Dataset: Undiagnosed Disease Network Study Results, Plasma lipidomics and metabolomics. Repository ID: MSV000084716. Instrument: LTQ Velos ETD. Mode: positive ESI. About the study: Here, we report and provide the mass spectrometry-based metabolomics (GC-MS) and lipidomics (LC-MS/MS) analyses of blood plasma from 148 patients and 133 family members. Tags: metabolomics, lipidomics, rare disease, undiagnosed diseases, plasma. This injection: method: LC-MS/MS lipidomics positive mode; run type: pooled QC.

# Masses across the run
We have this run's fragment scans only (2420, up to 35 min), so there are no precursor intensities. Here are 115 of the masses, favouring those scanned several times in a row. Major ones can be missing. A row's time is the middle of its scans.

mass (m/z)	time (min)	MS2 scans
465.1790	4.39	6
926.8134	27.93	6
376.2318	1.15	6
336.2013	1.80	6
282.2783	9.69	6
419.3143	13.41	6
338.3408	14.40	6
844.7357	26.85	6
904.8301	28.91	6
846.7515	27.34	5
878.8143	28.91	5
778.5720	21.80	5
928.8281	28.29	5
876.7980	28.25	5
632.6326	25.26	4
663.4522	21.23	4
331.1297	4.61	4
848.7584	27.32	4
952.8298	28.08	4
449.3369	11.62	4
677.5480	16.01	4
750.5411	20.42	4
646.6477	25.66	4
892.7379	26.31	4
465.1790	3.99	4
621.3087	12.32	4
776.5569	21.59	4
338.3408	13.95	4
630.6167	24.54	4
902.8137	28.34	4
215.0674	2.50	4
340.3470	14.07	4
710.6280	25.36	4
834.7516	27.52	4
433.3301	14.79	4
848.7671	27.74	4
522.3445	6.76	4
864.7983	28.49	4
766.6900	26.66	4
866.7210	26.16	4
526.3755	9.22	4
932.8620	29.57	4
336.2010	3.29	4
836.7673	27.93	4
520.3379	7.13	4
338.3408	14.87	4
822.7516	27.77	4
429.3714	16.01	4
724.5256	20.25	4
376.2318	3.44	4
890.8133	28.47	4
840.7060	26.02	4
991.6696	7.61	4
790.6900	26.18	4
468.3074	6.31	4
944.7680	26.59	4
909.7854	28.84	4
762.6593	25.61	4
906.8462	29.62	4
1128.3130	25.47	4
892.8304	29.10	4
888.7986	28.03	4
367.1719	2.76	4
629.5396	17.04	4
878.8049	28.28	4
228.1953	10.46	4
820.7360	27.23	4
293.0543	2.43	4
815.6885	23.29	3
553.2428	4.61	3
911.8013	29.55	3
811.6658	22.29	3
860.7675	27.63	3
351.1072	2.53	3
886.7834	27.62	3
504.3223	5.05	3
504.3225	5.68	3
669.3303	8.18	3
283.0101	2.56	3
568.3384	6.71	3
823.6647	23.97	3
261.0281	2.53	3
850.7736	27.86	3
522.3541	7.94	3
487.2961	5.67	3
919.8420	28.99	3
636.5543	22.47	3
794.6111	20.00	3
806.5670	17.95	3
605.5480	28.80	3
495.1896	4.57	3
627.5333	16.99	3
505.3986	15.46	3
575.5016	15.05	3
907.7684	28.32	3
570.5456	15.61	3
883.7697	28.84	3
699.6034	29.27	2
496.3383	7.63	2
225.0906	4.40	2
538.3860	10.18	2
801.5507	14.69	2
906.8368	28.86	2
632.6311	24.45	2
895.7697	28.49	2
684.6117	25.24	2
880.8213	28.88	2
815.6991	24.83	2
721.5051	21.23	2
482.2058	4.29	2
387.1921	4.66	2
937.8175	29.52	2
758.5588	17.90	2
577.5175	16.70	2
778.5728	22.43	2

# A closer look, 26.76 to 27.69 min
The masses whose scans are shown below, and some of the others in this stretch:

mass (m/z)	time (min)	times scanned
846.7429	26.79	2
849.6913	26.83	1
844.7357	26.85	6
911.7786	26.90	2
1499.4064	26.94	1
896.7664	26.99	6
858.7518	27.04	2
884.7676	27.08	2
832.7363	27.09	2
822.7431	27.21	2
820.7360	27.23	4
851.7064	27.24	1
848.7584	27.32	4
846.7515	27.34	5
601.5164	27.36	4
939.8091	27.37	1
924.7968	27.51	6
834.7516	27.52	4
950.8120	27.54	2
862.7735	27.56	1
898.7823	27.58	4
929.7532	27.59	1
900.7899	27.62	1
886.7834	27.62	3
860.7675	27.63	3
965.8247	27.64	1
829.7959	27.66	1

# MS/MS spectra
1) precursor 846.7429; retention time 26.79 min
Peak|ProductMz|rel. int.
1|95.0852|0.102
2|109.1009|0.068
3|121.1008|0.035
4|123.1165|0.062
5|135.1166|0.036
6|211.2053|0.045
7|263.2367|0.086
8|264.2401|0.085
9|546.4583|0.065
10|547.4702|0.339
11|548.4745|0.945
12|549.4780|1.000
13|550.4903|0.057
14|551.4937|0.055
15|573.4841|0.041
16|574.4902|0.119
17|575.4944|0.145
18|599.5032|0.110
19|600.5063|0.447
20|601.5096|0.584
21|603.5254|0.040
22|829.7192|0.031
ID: Ion formula C53H98NO6+; adduct and structure open. What was isolated is the M+2 isotope of that ion.

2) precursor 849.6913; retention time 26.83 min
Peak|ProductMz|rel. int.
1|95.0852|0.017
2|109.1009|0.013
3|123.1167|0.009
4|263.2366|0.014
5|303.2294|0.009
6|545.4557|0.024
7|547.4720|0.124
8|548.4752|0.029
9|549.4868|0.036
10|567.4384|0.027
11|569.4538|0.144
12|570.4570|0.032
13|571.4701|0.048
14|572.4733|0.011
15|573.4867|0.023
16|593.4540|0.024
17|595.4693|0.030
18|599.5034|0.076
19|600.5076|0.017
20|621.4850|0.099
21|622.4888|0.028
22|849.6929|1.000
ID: Best ion formula, uncertain: C53H94NaO6+.
Assigned peaks: 849.6929: precursor; 621.4850: C39H66NaO4+; 599.5034: C39H67O4+; 593.4540: C37H62NaO4+; 549.4868: C35H65O4+; 547.4720: C35H63O4+; 545.4557: C35H61O4+; 303.2294: C18H32NaO2+; 263.2366: C18H31O+; 123.1167: C9H15+; 109.1009: C8H13+; 95.0852: C7H11+

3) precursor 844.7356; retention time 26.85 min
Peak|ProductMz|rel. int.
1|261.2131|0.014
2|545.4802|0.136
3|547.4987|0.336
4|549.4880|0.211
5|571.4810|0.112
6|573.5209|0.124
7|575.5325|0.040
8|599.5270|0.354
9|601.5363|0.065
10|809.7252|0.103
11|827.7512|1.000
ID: Ion formula C53H98NO6+; adduct and structure open. A better scan would help confirm this.

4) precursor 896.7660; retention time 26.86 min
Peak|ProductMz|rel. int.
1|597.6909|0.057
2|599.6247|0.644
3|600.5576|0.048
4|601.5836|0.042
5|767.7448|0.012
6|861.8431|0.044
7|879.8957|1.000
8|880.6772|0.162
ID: Best ion formula, uncertain: C57H102NO6+. Much of the strong signal is not assigned to this ion.

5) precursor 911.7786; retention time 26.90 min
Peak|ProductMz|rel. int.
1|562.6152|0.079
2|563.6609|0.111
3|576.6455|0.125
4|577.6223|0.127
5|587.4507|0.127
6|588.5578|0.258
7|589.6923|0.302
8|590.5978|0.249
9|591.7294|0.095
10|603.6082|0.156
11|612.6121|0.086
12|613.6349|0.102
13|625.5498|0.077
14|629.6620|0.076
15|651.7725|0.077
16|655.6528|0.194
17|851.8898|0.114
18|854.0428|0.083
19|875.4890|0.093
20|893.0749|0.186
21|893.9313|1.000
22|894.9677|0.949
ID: Best ion formula, uncertain: C57H103N2O6+. Another ion of the same compound would help confirm this.

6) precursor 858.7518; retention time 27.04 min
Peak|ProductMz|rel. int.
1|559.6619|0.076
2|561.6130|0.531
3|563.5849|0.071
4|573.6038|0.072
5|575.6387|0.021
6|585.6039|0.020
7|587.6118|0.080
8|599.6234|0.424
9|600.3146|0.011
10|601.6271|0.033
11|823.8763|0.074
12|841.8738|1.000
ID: Ion formula C54H100NO6+; adduct and structure open. A better scan would help confirm this. Much of the strong signal is not assigned to this ion.

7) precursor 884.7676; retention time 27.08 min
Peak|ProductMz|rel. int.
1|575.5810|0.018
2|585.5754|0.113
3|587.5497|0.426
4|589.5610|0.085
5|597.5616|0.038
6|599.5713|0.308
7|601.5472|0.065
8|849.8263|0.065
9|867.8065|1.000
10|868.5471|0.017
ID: Best ion formula, uncertain: C56H102NO6+. A better scan would help confirm this. Much of the strong signal is not assigned to this ion.

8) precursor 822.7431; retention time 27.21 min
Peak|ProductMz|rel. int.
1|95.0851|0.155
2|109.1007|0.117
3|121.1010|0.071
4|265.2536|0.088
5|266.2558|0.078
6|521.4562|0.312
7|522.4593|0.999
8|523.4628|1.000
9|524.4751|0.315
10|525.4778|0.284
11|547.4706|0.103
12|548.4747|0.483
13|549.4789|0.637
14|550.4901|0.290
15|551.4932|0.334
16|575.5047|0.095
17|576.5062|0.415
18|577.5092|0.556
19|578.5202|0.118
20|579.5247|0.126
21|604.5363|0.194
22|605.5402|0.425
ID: Best ion formula, uncertain: C51H98NO6+. What was isolated is the M+2 isotope of that ion.

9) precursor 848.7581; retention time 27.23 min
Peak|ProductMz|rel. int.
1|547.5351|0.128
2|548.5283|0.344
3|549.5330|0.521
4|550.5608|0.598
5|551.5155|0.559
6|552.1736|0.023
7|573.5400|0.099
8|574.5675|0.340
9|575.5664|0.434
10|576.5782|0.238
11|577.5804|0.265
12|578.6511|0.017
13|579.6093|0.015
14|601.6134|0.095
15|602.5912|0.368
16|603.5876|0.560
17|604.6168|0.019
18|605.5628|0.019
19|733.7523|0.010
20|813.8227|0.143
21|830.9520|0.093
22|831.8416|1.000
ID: Ion formula C53H100NO6+; adduct and structure open. What was isolated is the M+2 isotope of that ion.

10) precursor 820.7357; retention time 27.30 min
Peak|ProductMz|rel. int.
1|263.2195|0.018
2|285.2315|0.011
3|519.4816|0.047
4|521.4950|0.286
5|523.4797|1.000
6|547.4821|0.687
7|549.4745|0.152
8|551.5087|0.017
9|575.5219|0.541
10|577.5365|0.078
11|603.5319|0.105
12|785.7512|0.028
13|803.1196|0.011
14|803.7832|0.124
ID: Ion formula C51H98NO6+; adduct and structure open.

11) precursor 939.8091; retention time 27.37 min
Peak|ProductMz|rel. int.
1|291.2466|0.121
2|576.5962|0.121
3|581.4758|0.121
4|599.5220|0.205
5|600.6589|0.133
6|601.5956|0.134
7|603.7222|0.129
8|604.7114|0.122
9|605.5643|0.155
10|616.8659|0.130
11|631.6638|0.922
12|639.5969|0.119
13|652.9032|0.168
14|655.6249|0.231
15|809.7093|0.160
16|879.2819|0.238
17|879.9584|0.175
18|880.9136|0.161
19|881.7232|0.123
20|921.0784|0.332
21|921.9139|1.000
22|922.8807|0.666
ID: Best ion formula, uncertain: C59H107N2O6+. Another ion of the same compound would help confirm this.

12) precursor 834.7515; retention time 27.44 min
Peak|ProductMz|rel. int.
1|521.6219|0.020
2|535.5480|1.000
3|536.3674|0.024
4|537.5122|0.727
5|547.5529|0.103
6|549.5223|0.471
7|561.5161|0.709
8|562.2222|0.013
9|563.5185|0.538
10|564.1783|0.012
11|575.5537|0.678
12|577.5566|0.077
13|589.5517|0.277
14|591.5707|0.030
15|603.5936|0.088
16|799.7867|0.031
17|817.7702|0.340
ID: Best ion formula, uncertain: C52H100NO6+.

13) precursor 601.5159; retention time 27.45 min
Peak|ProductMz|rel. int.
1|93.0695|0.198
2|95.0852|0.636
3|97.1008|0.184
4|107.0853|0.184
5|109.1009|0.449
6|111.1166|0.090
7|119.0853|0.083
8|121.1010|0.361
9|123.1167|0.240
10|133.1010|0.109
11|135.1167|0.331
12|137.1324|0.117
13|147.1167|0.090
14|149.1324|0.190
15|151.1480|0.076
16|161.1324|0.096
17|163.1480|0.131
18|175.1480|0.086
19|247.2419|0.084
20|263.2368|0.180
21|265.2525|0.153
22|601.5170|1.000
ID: C39H69O4+; most likely C39H70O5 as [M+H-H2O]+. No structure assigned. Confidence 0.84.
Assigned peaks: 601.5170: precursor; 265.2525: C18H33O+; 263.2368: C18H31O+; 247.2419: C18H31+; 175.1480: C13H19+; 163.1480: C12H19+; 161.1324: C12H17+; 151.1480: C11H19+; 149.1324: C11H17+; 147.1167: C11H15+; 137.1324: C10H17+; 135.1167: C10H15+; 133.1010: C10H13+; 123.1167: C9H15+; 121.1010: C9H13+; 119.0853: C9H11+; 111.1166: C8H15+; 109.1009: C8H13+; 107.0853: C8H11+; 97.1008: C7H13+; 95.0852: C7H11+; 93.0695: C7H9+

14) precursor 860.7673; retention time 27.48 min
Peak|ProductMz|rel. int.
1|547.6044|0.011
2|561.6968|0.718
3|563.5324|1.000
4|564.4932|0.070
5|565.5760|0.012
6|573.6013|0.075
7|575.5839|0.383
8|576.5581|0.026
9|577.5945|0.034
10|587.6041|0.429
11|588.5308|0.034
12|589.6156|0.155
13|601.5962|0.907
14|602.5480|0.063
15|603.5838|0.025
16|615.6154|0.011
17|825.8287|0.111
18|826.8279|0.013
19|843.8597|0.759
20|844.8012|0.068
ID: Ion formula C54H102NO6+; adduct and structure open. A better scan would help confirm this.

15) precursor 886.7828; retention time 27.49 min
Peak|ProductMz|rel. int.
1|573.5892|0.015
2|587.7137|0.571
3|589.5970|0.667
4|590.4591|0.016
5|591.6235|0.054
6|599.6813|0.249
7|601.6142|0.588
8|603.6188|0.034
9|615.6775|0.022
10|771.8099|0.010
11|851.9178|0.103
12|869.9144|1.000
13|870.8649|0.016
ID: Best ion formula, uncertain: C56H104NO6+.

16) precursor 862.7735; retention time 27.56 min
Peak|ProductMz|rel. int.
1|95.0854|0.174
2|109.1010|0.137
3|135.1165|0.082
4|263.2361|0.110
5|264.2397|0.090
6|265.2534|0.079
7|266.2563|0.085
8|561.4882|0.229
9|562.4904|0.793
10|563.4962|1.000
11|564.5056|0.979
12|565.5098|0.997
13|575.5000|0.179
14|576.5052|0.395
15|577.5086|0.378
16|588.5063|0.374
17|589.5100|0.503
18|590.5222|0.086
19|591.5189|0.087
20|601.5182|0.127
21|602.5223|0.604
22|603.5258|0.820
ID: Best ion formula, uncertain: C54H102NO6+. What was isolated is the M+2 isotope of that ion.

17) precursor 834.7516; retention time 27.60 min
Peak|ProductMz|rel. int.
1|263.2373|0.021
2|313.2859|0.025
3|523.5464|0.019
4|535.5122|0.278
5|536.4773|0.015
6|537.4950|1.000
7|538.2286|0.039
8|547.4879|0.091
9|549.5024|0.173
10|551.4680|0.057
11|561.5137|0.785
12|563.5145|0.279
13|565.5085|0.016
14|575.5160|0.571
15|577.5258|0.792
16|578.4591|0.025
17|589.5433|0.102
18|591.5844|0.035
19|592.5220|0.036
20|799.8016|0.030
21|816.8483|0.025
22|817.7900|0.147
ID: Ion formula C52H100NO6+; adduct and structure open.

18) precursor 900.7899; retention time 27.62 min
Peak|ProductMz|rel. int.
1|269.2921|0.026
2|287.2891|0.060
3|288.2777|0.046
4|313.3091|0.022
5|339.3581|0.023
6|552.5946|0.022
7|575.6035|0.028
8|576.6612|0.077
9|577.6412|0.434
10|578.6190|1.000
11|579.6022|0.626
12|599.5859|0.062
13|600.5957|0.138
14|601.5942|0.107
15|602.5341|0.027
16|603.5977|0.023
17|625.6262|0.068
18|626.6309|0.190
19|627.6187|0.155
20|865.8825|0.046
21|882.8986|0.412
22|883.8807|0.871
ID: Best ion formula, uncertain: C57H104NO6+. What was isolated is the M+2 isotope of that ion.

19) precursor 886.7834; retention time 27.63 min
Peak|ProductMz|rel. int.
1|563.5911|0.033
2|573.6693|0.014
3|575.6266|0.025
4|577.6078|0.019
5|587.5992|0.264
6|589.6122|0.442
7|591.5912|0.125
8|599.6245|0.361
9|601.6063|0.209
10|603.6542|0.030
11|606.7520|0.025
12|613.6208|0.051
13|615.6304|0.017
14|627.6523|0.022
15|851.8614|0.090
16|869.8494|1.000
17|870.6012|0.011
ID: Ion formula C56H104NO6+; adduct and structure open. A better scan would help confirm this.

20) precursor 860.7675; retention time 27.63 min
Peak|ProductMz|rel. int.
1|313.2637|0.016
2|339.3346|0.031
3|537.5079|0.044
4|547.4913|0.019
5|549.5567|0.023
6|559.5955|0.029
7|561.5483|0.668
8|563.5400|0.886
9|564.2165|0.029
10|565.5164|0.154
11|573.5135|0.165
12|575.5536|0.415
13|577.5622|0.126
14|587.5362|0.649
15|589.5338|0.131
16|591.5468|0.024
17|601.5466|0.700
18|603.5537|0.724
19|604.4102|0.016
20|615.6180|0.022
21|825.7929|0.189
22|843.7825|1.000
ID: Best ion formula, uncertain: C54H102NO6+.

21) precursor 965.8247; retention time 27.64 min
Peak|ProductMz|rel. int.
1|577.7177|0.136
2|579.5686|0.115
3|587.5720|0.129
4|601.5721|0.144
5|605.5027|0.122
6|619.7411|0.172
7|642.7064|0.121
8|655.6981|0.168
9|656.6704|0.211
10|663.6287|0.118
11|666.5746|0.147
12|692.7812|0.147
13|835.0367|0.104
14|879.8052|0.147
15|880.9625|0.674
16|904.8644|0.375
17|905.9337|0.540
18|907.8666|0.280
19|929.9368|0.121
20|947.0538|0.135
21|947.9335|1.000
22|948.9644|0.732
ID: Best ion formula, uncertain: C61H109N2O6+. Another ion of the same compound would help confirm this.

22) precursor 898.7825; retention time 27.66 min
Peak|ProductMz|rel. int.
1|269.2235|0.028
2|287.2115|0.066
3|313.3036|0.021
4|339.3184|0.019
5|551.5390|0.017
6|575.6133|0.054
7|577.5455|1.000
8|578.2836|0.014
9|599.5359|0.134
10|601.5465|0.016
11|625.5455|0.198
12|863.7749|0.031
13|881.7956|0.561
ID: Best ion formula, uncertain: C57H104NO6+.

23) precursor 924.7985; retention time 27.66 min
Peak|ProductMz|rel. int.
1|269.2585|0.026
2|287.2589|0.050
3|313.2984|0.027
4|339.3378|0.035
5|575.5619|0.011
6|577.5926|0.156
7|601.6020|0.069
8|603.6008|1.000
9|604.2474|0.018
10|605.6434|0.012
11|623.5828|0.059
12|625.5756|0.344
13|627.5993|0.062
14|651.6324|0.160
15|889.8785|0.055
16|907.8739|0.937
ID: Best ion formula, uncertain: C59H106NO6+.

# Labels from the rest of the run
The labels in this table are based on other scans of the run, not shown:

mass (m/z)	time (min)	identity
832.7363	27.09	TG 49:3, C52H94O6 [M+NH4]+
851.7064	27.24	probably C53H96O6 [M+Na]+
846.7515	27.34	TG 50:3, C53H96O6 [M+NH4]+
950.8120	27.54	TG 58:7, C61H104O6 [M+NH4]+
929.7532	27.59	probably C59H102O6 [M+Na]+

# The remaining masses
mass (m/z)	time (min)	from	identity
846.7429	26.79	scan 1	perhaps an isotope peak of C53H98NO6+
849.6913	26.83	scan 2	tentatively C53H94NaO6+
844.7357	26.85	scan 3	probably C53H98NO6+
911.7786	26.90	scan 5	tentatively C57H103N2O6+
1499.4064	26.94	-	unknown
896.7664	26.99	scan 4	tentatively C57H102NO6+ (the spectrum may be mixed)
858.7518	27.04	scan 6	probably C54H100NO6+ (the spectrum may be mixed)
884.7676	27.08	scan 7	tentatively C56H102NO6+ (the spectrum may be mixed)
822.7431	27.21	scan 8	perhaps an isotope peak of C51H98NO6+
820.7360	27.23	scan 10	probably C51H98NO6+
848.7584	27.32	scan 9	perhaps an isotope peak of C53H100NO6+
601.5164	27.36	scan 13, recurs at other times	probably C39H70O5 [M+H-H2O]+ (perhaps background, or a peak's tail)
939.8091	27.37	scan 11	tentatively C59H107N2O6+
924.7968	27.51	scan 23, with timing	probably [M+NH4]+ of the molecule that gives 929.7532 (C59H102O6)
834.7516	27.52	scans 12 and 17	tentatively C52H100NO6+
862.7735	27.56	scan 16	perhaps an isotope peak of C54H102NO6+
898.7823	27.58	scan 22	tentatively C57H104NO6+
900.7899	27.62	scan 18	perhaps an isotope peak of C57H104NO6+
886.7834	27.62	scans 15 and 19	tentatively C56H104NO6+
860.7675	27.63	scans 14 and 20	probably C54H102NO6+
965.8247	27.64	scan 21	tentatively C61H109N2O6+
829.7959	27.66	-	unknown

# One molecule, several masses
- At 27.59 min, 2 masses probably come from one molecule, C59H102O6: 929.7532 [M+Na]+ and 924.7968 [M+NH4]+.